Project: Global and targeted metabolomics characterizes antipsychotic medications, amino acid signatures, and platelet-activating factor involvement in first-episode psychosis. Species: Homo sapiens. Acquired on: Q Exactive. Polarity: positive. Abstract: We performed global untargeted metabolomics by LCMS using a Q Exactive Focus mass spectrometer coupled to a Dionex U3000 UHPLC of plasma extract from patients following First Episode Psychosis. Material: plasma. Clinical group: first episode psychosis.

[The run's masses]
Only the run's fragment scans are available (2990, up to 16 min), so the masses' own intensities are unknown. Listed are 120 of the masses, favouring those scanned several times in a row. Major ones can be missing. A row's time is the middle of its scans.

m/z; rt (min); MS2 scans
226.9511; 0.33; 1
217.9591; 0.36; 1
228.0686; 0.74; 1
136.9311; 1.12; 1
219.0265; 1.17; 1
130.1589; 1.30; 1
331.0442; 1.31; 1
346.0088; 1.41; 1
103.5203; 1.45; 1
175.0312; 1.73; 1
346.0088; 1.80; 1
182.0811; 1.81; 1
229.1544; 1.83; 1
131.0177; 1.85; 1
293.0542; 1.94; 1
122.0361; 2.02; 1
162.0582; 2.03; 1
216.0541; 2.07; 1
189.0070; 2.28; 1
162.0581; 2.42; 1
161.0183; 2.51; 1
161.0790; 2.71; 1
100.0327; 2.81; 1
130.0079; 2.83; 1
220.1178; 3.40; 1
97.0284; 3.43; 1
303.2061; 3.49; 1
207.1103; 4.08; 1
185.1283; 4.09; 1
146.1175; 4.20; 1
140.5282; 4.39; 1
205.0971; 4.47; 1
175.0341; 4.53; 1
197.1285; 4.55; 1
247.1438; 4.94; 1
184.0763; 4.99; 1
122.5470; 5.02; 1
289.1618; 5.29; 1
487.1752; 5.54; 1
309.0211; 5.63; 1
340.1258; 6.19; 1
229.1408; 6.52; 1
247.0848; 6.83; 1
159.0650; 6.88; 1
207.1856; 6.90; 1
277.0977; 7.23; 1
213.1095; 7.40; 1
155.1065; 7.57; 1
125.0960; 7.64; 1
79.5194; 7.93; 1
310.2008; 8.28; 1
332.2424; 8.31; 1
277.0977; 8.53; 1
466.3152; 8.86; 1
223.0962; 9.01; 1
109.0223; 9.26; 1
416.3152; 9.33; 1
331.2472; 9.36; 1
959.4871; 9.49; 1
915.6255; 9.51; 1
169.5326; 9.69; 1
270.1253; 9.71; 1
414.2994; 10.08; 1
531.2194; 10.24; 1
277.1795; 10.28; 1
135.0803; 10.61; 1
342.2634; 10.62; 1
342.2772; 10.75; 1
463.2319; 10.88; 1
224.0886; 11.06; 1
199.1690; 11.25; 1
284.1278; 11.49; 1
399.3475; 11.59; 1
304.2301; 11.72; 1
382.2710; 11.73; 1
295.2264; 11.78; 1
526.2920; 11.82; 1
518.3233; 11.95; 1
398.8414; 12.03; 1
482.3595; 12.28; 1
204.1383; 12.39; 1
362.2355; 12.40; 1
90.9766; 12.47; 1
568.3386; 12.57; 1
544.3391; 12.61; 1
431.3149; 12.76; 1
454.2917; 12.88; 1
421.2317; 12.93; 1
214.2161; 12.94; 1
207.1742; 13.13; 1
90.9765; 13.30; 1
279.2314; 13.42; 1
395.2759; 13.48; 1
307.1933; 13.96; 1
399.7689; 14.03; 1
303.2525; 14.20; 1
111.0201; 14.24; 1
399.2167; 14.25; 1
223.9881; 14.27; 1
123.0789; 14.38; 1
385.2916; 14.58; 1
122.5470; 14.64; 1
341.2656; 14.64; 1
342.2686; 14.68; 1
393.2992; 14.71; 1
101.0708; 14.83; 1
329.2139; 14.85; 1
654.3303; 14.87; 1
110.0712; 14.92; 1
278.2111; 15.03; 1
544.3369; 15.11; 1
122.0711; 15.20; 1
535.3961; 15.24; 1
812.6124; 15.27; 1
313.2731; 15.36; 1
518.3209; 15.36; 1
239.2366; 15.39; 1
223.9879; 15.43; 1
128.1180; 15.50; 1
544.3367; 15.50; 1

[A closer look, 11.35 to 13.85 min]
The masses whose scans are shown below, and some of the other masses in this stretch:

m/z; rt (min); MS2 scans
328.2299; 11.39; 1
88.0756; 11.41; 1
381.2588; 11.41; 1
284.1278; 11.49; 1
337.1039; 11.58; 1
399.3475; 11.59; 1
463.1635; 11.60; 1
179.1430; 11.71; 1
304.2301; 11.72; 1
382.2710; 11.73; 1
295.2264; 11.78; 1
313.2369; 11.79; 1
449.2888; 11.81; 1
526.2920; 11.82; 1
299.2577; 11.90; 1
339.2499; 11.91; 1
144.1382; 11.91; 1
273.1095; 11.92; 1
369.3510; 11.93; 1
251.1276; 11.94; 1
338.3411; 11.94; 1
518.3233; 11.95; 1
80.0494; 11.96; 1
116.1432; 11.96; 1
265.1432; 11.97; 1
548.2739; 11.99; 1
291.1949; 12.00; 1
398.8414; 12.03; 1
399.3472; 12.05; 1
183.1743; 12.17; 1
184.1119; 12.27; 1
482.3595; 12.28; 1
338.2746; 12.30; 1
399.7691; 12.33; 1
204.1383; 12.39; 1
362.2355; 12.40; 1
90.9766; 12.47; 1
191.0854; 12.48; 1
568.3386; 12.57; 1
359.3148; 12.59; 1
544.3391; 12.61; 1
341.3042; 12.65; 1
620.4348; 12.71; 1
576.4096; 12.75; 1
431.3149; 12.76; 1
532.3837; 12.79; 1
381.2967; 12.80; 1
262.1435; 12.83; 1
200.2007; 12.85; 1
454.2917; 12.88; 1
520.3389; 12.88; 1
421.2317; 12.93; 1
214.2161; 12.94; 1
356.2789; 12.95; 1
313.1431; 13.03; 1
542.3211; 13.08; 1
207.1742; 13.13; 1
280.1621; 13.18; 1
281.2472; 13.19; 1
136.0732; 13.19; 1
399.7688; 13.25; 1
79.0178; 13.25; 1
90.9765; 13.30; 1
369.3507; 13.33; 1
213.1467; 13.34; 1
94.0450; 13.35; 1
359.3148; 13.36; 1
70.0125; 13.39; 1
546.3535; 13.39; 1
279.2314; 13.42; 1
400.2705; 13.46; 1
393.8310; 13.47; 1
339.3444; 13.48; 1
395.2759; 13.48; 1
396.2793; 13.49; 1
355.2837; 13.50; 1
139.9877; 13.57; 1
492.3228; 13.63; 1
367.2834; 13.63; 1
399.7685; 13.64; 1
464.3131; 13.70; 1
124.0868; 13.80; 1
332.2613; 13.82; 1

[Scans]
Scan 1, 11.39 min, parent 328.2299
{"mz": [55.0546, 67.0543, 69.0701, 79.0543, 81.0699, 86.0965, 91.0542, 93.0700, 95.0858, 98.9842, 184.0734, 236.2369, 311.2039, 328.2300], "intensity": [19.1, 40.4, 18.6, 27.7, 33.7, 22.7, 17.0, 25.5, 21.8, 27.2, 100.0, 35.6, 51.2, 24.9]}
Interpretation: Neutral losses: NH3 to 311.2039. By mass alone: 95.0858 C7H11+, 93.0700 C7H9+, 91.0542 C7H7+, 86.0965 C5H12N+, 81.0699 C6H9+, 79.0543 C6H7+, 69.0701 C5H9+, 67.0543 C5H7+, 55.0546 C4H7+. Possible markers: 91.0542 (benzyl or tropylium).

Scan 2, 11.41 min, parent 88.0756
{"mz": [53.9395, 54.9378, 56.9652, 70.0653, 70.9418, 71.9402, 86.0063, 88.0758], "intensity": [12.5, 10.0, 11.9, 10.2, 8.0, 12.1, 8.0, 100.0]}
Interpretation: Ion C4H10NO+, likely [M+H]+ of C4H9NO; structure open.

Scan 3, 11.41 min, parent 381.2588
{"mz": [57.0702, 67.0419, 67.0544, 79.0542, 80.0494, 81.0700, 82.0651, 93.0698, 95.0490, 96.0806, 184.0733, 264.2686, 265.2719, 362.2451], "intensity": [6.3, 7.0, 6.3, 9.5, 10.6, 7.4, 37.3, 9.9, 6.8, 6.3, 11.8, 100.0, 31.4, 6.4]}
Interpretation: Ion formula C18H39NO5P+; adduct and structure open. What was isolated is the M+1 isotope of that ion.

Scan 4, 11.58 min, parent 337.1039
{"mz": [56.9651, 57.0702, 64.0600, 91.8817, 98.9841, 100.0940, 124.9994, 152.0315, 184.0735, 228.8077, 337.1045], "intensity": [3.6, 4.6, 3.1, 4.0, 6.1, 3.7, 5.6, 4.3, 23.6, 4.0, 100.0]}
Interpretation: By mass alone: 57.0702 C4H9+. Ranked ion formulas (unconfirmed): C13H22O8P+ 0.16.

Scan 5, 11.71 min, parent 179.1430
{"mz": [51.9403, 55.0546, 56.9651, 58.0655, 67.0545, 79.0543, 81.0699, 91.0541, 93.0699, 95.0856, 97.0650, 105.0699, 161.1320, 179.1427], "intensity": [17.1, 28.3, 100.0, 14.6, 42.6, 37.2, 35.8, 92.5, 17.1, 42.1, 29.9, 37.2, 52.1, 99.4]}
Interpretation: Ion formula C12H19O+; adduct and structure open.
Peaks: 55.0546: C4H7+; 67.0545: C5H7+; 79.0543: C6H7+; 81.0699: C6H9+; 91.0541: C7H7+; 93.0699: C7H9+; 95.0856: C7H11+; 97.0650: C6H9O+; 105.0699: C8H9+; 161.1320: C12H17+; 179.1427: C12H19O+ precursor

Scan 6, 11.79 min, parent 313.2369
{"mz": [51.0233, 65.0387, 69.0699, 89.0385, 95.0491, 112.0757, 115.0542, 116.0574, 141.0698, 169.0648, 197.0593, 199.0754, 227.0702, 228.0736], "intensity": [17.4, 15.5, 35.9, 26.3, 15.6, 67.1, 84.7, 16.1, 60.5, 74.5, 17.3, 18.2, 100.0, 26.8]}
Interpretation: By mass alone: 112.0757 C6H10NO+, 95.0491 C6H7O+, 89.0385 C7H5+, 69.0699 C5H9+, 65.0387 C5H5+, 51.0233 C4H3+.

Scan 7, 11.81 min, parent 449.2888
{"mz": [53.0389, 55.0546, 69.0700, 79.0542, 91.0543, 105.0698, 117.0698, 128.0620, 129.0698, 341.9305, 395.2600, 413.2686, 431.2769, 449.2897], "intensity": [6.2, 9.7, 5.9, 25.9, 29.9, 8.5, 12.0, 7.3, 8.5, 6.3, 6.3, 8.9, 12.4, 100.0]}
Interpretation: Ion formula probably C26H41O6+.
Peaks: 53.0389: C4H5+; 55.0546: C4H7+; 69.0700: C5H9+; 79.0542: C6H7+; 91.0543: C7H7+; 105.0698: C8H9+; 117.0698: C9H9+; 128.0620: C10H8+•; 129.0698: C10H9+; 413.2686: C26H37O4+; 449.2897: C26H41O6+ precursor

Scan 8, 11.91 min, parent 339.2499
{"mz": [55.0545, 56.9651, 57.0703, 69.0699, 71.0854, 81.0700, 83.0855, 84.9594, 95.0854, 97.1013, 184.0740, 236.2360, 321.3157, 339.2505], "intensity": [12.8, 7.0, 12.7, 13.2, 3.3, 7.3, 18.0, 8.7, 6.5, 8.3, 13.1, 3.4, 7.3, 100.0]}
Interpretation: By mass alone: 97.1013 C7H13+, 95.0854 C7H11+, 83.0855 C6H11+, 81.0700 C6H9+, 71.0854 C5H11+, 69.0699 C5H9+, 57.0703 C4H9+, 55.0545 C4H7+.

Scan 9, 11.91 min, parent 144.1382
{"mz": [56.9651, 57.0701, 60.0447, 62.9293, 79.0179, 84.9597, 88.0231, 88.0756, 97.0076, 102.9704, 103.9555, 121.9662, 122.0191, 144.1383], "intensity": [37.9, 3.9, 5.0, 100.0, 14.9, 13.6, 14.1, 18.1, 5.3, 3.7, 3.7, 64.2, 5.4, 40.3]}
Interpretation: Ion C8H18NO+, likely [M+H]+ of C8H17NO; structure open. Much of the strong signal is not assigned to this ion.

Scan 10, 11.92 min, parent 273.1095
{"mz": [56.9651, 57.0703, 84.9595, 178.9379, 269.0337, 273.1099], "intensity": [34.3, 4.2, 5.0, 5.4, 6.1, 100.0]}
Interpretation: Ion formula C14H18NaO4+; adduct and structure open. This ion alone may not settle the call.

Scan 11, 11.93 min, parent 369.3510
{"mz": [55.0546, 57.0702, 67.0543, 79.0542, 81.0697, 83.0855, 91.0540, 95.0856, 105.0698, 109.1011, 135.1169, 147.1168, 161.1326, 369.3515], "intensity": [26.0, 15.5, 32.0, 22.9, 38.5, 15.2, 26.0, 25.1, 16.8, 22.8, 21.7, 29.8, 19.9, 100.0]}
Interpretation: By mass alone: 161.1326 C12H17+, 147.1168 C11H15+, 135.1169 C10H15+, 109.1011 C8H13+, 105.0698 C8H9+, 95.0856 C7H11+, 91.0540 C7H7+, 83.0855 C6H11+, 81.0697 C6H9+, 79.0542 C6H7+, 67.0543 C5H7+, 57.0702 C4H9+, 55.0546 C4H7+. Possible markers: 91.0540 (benzyl or tropylium).

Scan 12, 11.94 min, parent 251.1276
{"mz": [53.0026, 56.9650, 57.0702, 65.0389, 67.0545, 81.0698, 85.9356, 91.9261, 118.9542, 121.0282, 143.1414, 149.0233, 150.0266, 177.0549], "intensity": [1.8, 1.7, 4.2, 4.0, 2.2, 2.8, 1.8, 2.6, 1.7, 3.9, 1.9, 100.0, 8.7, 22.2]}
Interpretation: Ion C14H19O4+, likely [M+H]+ of C14H18O4; structure open. Likely class: Benzene and substituted derivatives.
Peaks: 57.0702: C4H9+; 65.0389: C5H5+; 149.0233: C8H5O3+; 177.0549: C10H9O3+
Structure candidates for C14H18O4 [M+H]+, most likely first: 2-O-butyl 1-O-ethyl benzene-1,2-dicarboxylate, CCCCOC(=O)c1ccccc1C(=O)OCC: 7%; 1-O-ethyl 2-O-(2-methylpropyl) benzene-1,2-dicarboxylate, CCOC(=O)c1ccccc1C(=O)OCC(C)C: 4%; none of these: 89%

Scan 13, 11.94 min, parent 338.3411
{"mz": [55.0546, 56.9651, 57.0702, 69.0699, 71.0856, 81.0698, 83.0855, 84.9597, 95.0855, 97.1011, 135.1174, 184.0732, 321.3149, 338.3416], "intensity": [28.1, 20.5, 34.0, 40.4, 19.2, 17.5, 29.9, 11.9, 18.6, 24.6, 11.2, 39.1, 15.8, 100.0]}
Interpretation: Neutral losses: NH3 to 321.3149. By mass alone: 135.1174 C10H15+, 97.1011 C7H13+, 95.0855 C7H11+, 83.0855 C6H11+, 81.0698 C6H9+, 71.0856 C5H11+, 69.0699 C5H9+, 57.0702 C4H9+, 55.0546 C4H7+.

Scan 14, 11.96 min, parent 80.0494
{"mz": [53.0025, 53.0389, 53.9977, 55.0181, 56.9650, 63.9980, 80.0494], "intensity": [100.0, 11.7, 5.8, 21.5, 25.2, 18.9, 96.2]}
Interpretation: Ion formula C5H6N+; adduct and structure open. May be an in-source fragment. Much of the strong signal is not assigned to this ion.

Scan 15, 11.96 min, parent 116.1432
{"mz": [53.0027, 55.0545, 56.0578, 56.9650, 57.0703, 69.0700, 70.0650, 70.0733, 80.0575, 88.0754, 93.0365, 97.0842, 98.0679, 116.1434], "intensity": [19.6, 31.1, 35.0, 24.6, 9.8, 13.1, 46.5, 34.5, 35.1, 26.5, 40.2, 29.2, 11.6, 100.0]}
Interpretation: Neutral losses: C3H9N to 57.0703. By mass alone: 57.0703 C4H9+.

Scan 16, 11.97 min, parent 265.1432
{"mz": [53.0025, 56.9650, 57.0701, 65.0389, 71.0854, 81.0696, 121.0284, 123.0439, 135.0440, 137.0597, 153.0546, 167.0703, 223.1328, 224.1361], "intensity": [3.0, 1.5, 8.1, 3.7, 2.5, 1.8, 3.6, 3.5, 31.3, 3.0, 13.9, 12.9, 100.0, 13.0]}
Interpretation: Ion C15H21O4+, likely [M+H]+ of C15H20O4; structure open.
Peaks: 57.0701: C4H9+; 135.0440: C8H7O2+; 153.0546: C8H9O3+; 167.0703: C9H11O3+; 223.1328: C13H19O3+

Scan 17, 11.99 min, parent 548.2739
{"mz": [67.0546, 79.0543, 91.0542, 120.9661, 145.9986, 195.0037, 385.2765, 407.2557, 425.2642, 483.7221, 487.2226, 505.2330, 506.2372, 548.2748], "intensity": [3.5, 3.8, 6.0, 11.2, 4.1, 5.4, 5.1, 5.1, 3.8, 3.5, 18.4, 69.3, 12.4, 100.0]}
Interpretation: Probably LPE 22:6, C27H44NO7P, as [M+Na]+.
Peaks: 67.0546: C5H7+; 79.0543: C6H7+; 91.0542: C7H7+; 145.9986: C2H6NNaO3P+; 195.0037: C3H9NaO6P+; 487.2226: C25H37NaO6P+; 505.2330: C25H39NaO7P+; 548.2748: C27H44NNaO7P+ precursor

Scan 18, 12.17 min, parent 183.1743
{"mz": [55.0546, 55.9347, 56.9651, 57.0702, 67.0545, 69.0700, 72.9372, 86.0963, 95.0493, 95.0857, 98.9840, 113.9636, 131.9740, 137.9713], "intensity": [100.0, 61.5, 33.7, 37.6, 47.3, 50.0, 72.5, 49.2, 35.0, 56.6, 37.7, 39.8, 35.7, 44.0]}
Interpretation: By mass alone: 95.0857 C7H11+, 69.0700 C5H9+, 67.0545 C5H7+, 57.0702 C4H9+, 55.0546 C4H7+.

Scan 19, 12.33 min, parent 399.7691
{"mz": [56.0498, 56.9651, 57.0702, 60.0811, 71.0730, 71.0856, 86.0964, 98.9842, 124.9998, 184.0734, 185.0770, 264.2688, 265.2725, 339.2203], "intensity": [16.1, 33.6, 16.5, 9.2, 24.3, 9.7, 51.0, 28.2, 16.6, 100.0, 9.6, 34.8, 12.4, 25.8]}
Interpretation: By mass alone: 86.0964 C5H12N+, 71.0856 C5H11+, 60.0811 C3H10N+, 57.0702 C4H9+, 56.0498 C3H6N+.

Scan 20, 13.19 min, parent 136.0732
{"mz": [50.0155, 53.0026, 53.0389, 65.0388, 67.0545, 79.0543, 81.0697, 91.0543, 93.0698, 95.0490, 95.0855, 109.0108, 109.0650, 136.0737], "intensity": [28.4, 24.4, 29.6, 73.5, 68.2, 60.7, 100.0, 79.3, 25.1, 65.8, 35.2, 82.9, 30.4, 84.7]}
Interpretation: [M+Na]+ of C6H11NO; best candidate, uncertain: Caprolactam, OC1=NCCCCC1. This ion alone may not settle the call.
Peaks: 50.0155: C4H2+•; 53.0026: C3HO+; 53.0389: C4H5+; 65.0388: C5H5+; 67.0545: C5H7+; 79.0543: C6H7+; 81.0697: C6H9+; 95.0490: C6H7O+; 136.0737: C6H11NNaO+ precursor

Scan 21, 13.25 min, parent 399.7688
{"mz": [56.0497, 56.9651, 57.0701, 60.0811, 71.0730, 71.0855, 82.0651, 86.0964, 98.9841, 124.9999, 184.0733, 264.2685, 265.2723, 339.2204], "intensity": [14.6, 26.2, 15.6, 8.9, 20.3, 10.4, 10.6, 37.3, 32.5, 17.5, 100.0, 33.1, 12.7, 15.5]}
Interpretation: By mass alone: 86.0964 C5H12N+, 82.0651 C5H8N+, 71.0855 C5H11+, 60.0811 C3H10N+, 57.0701 C4H9+, 56.0497 C3H6N+.

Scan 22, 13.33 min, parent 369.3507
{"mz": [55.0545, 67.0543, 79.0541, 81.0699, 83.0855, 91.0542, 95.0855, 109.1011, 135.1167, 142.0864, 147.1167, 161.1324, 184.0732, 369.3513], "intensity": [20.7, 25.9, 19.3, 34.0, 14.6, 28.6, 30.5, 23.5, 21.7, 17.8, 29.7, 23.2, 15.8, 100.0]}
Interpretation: By mass alone: 161.1324 C12H17+, 147.1167 C11H15+, 142.0864 C7H12NO2+, 135.1167 C10H15+, 109.1011 C8H13+, 95.0855 C7H11+, 91.0542 C7H7+, 83.0855 C6H11+, 81.0699 C6H9+, 79.0541 C6H7+, 67.0543 C5H7+, 55.0545 C4H7+. Possible markers: 91.0542 (benzyl or tropylium).

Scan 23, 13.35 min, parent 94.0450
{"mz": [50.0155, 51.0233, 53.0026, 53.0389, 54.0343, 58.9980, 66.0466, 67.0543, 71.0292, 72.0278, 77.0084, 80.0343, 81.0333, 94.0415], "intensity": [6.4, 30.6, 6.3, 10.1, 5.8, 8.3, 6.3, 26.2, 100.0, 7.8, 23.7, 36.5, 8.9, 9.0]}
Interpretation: Not annotated.

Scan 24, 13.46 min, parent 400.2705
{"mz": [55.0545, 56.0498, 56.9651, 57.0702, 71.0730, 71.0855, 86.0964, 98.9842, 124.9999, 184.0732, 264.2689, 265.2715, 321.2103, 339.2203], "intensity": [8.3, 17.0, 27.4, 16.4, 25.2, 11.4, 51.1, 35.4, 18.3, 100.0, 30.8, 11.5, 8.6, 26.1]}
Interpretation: By mass alone: 86.0964 C5H12N+, 71.0855 C5H11+, 57.0702 C4H9+, 56.0498 C3H6N+, 55.0545 C4H7+.

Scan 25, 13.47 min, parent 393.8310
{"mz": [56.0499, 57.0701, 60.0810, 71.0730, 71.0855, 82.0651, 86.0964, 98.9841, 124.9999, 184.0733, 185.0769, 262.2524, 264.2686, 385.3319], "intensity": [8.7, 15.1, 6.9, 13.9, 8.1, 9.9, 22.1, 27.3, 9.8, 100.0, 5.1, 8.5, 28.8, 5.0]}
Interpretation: By mass alone: 86.0964 C5H12N+, 82.0651 C5H8N+, 71.0855 C5H11+, 60.0810 C3H10N+, 57.0701 C4H9+, 56.0499 C3H6N+.

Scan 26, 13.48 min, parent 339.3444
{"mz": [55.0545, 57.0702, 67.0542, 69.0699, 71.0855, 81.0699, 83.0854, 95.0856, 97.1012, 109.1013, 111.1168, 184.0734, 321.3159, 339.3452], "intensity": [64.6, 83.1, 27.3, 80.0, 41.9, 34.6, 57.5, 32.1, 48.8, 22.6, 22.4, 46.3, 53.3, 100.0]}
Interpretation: By mass alone: 111.1168 C8H15+, 109.1013 C8H13+, 97.1012 C7H13+, 95.0856 C7H11+, 83.0854 C6H11+, 81.0699 C6H9+, 71.0855 C5H11+, 69.0699 C5H9+, 67.0542 C5H7+, 57.0702 C4H9+, 55.0545 C4H7+.

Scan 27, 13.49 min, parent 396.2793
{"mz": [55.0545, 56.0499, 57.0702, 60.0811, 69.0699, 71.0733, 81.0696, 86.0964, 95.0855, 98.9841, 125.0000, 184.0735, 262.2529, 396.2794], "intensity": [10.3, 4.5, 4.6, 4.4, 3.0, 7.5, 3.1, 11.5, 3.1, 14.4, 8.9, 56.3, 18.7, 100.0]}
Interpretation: By mass alone: 95.0855 C7H11+, 86.0964 C5H12N+, 81.0696 C6H9+, 69.0699 C5H9+, 60.0811 C3H10N+, 57.0702 C4H9+, 56.0499 C3H6N+, 55.0545 C4H7+.

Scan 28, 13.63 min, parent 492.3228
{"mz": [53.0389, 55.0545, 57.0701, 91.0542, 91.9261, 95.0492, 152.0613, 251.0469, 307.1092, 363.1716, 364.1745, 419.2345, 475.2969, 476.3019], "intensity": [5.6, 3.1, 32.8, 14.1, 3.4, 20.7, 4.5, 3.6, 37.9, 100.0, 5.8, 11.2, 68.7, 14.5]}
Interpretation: [M+NH4]+ of C28H43O4P; best candidate, uncertain: bis(2,4-ditert-butylphenyl) hydrogen phosphate, CC(C)(C)c1ccc(OP(=O)(O)Oc2ccc(C(C)(C)C)cc2C(C)(C)C)c(C(C)(C)C)c1. Likely class: Organic phosphoric acids and derivatives.
Peaks: 53.0389: C4H5+; 57.0701: C4H9+; 91.0542: C7H7+; 95.0492: C6H7O+; 307.1092: C16H20O4P+; 363.1716: C20H28O4P+; 419.2345: C24H36O4P+; 475.2969: C28H44O4P+
Structure candidates for C28H43O4P [M+NH4]+, most likely first: bis(2,4-ditert-butylphenyl) hydrogen phosphate, CC(C)(C)c1ccc(OP(=O)(O)Oc2ccc(C(C)(C)C)cc2C(C)(C)C)c(C(C)(C)C)c1: 53%; none of these: 47%

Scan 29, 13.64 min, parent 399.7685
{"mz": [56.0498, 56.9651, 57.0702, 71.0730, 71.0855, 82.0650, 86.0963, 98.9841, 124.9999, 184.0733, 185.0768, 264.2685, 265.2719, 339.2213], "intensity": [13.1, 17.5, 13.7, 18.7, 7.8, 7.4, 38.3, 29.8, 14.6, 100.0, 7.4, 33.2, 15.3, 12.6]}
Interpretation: By mass alone: 86.0963 C5H12N+, 82.0650 C5H8N+, 71.0855 C5H11+, 57.0702 C4H9+, 56.0498 C3H6N+.

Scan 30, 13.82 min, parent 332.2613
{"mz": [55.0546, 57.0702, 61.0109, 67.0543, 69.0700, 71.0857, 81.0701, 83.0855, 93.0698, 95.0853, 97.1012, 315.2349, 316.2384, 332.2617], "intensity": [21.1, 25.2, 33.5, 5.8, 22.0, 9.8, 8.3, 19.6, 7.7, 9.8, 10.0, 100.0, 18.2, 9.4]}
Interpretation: Neutral losses: NH3 to 315.2349. Ranked ion formulas (unconfirmed): C18H38NO2S+ 0.69. The first would be C18H37NO2S as [M+H]+. Assuming C18H38NO2S+: peaks explained: 315.2349 C18H35O2S+, 97.1012 C7H13+, 95.0853 C7H11+, 93.0698 C7H9+, 83.0855 C6H11+, 81.0701 C6H9+, 71.0857 C5H11+, 69.0700 C5H9+, 67.0543 C5H7+, 61.0109 C2H5S+, 57.0702 C4H9+, 55.0546 C4H7+.

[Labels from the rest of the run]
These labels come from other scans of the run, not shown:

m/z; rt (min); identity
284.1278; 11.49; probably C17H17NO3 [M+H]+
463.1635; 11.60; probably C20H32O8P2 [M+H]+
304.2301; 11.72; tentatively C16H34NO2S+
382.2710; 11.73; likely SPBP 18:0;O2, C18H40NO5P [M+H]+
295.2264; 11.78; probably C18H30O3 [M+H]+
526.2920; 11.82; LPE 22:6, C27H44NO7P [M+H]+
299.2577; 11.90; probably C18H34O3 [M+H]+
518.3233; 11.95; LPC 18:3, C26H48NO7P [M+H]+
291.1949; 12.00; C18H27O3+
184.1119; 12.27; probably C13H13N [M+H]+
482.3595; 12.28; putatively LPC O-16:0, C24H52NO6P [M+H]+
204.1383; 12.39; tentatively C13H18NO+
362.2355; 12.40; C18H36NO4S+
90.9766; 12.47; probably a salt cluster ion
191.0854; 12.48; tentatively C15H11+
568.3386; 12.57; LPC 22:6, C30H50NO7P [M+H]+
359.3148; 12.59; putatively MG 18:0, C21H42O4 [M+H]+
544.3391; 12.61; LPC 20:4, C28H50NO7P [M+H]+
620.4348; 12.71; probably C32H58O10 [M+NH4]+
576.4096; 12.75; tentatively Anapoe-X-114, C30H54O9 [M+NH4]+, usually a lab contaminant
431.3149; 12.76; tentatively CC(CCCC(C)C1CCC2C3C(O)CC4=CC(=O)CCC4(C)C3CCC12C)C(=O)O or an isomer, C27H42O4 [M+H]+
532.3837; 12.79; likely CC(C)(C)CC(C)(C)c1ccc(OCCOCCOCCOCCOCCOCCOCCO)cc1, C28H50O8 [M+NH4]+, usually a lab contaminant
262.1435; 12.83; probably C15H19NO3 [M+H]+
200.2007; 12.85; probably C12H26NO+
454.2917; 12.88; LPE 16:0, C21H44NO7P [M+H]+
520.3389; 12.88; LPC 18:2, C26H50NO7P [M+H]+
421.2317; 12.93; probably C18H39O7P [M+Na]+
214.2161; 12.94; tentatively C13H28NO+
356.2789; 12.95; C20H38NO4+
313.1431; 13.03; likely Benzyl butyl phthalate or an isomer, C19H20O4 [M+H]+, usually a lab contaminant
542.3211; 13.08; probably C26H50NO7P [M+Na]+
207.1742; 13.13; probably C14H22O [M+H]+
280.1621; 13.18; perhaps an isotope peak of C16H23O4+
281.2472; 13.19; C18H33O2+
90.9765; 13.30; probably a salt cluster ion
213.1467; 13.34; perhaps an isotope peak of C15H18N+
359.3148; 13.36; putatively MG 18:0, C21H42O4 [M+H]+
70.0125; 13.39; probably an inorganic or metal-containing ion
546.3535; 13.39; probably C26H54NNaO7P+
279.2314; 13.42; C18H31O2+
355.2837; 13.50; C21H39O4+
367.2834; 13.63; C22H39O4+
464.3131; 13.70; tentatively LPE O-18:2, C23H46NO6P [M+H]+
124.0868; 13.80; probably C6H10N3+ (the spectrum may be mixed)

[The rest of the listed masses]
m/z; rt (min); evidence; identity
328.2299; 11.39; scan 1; unassigned
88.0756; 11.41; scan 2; probably C4H9NO [M+H]+
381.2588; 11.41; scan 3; perhaps an isotope peak of C18H39NO5P+
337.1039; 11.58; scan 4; unassigned
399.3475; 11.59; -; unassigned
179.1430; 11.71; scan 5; C12H19O+
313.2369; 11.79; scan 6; unassigned
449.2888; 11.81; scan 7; tentatively C26H41O6+
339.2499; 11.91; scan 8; unassigned
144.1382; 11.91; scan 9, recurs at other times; probably C8H17NO [M+H]+ (the spectrum may be mixed) (perhaps background, or a peak's tail)
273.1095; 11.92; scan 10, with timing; probably [M+Na]+ of the molecule that gives 251.1276 (C14H18O4)
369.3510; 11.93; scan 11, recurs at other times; unassigned (perhaps background, or a peak's tail)
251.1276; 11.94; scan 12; probably C14H18O4 [M+H]+
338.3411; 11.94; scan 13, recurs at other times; unassigned (perhaps background, or a peak's tail)
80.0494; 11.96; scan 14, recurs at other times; probably C5H6N+ (the spectrum may be mixed) (perhaps background, or a peak's tail)
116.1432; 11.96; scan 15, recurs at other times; unassigned (perhaps background, or a peak's tail)
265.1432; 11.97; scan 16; probably C15H20O4 [M+H]+
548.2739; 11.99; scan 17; likely LPE 22:6, C27H44NO7P [M+Na]+
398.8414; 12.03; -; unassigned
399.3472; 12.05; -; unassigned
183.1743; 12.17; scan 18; unassigned
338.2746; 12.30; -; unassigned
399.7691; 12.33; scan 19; unassigned
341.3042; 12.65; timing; probably [M+H-H2O]+ of the molecule that gives 359.3148 (putatively MG 18:0)
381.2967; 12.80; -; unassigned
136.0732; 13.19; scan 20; tentatively Caprolactam, C6H11NO [M+Na]+, usually a lab contaminant
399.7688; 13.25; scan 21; unassigned
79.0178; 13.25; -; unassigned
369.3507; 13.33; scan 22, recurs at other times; unassigned (perhaps background, or a peak's tail)
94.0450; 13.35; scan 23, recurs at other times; unassigned (perhaps background, or a peak's tail)
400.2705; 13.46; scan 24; unassigned
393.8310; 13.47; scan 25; unassigned
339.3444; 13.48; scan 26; unassigned
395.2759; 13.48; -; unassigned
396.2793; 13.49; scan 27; unassigned
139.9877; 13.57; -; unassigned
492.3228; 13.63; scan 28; tentatively bis(2,4-ditert-butylphenyl) hydrogen phosphate, C28H43O4P [M+NH4]+, usually a lab contaminant
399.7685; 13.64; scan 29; unassigned
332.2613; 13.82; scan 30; unassigned

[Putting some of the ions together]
- At 11.94 min, 2 masses probably come from one molecule, C14H18O4: 251.1276 [M+H]+ and 273.1095 [M+Na]+.
- At 12.59 min, 2 masses probably come from one molecule, putatively MG 18:0 (C21H42O4): 359.3148 [M+H]+ and 341.3042 [M+H-H2O]+.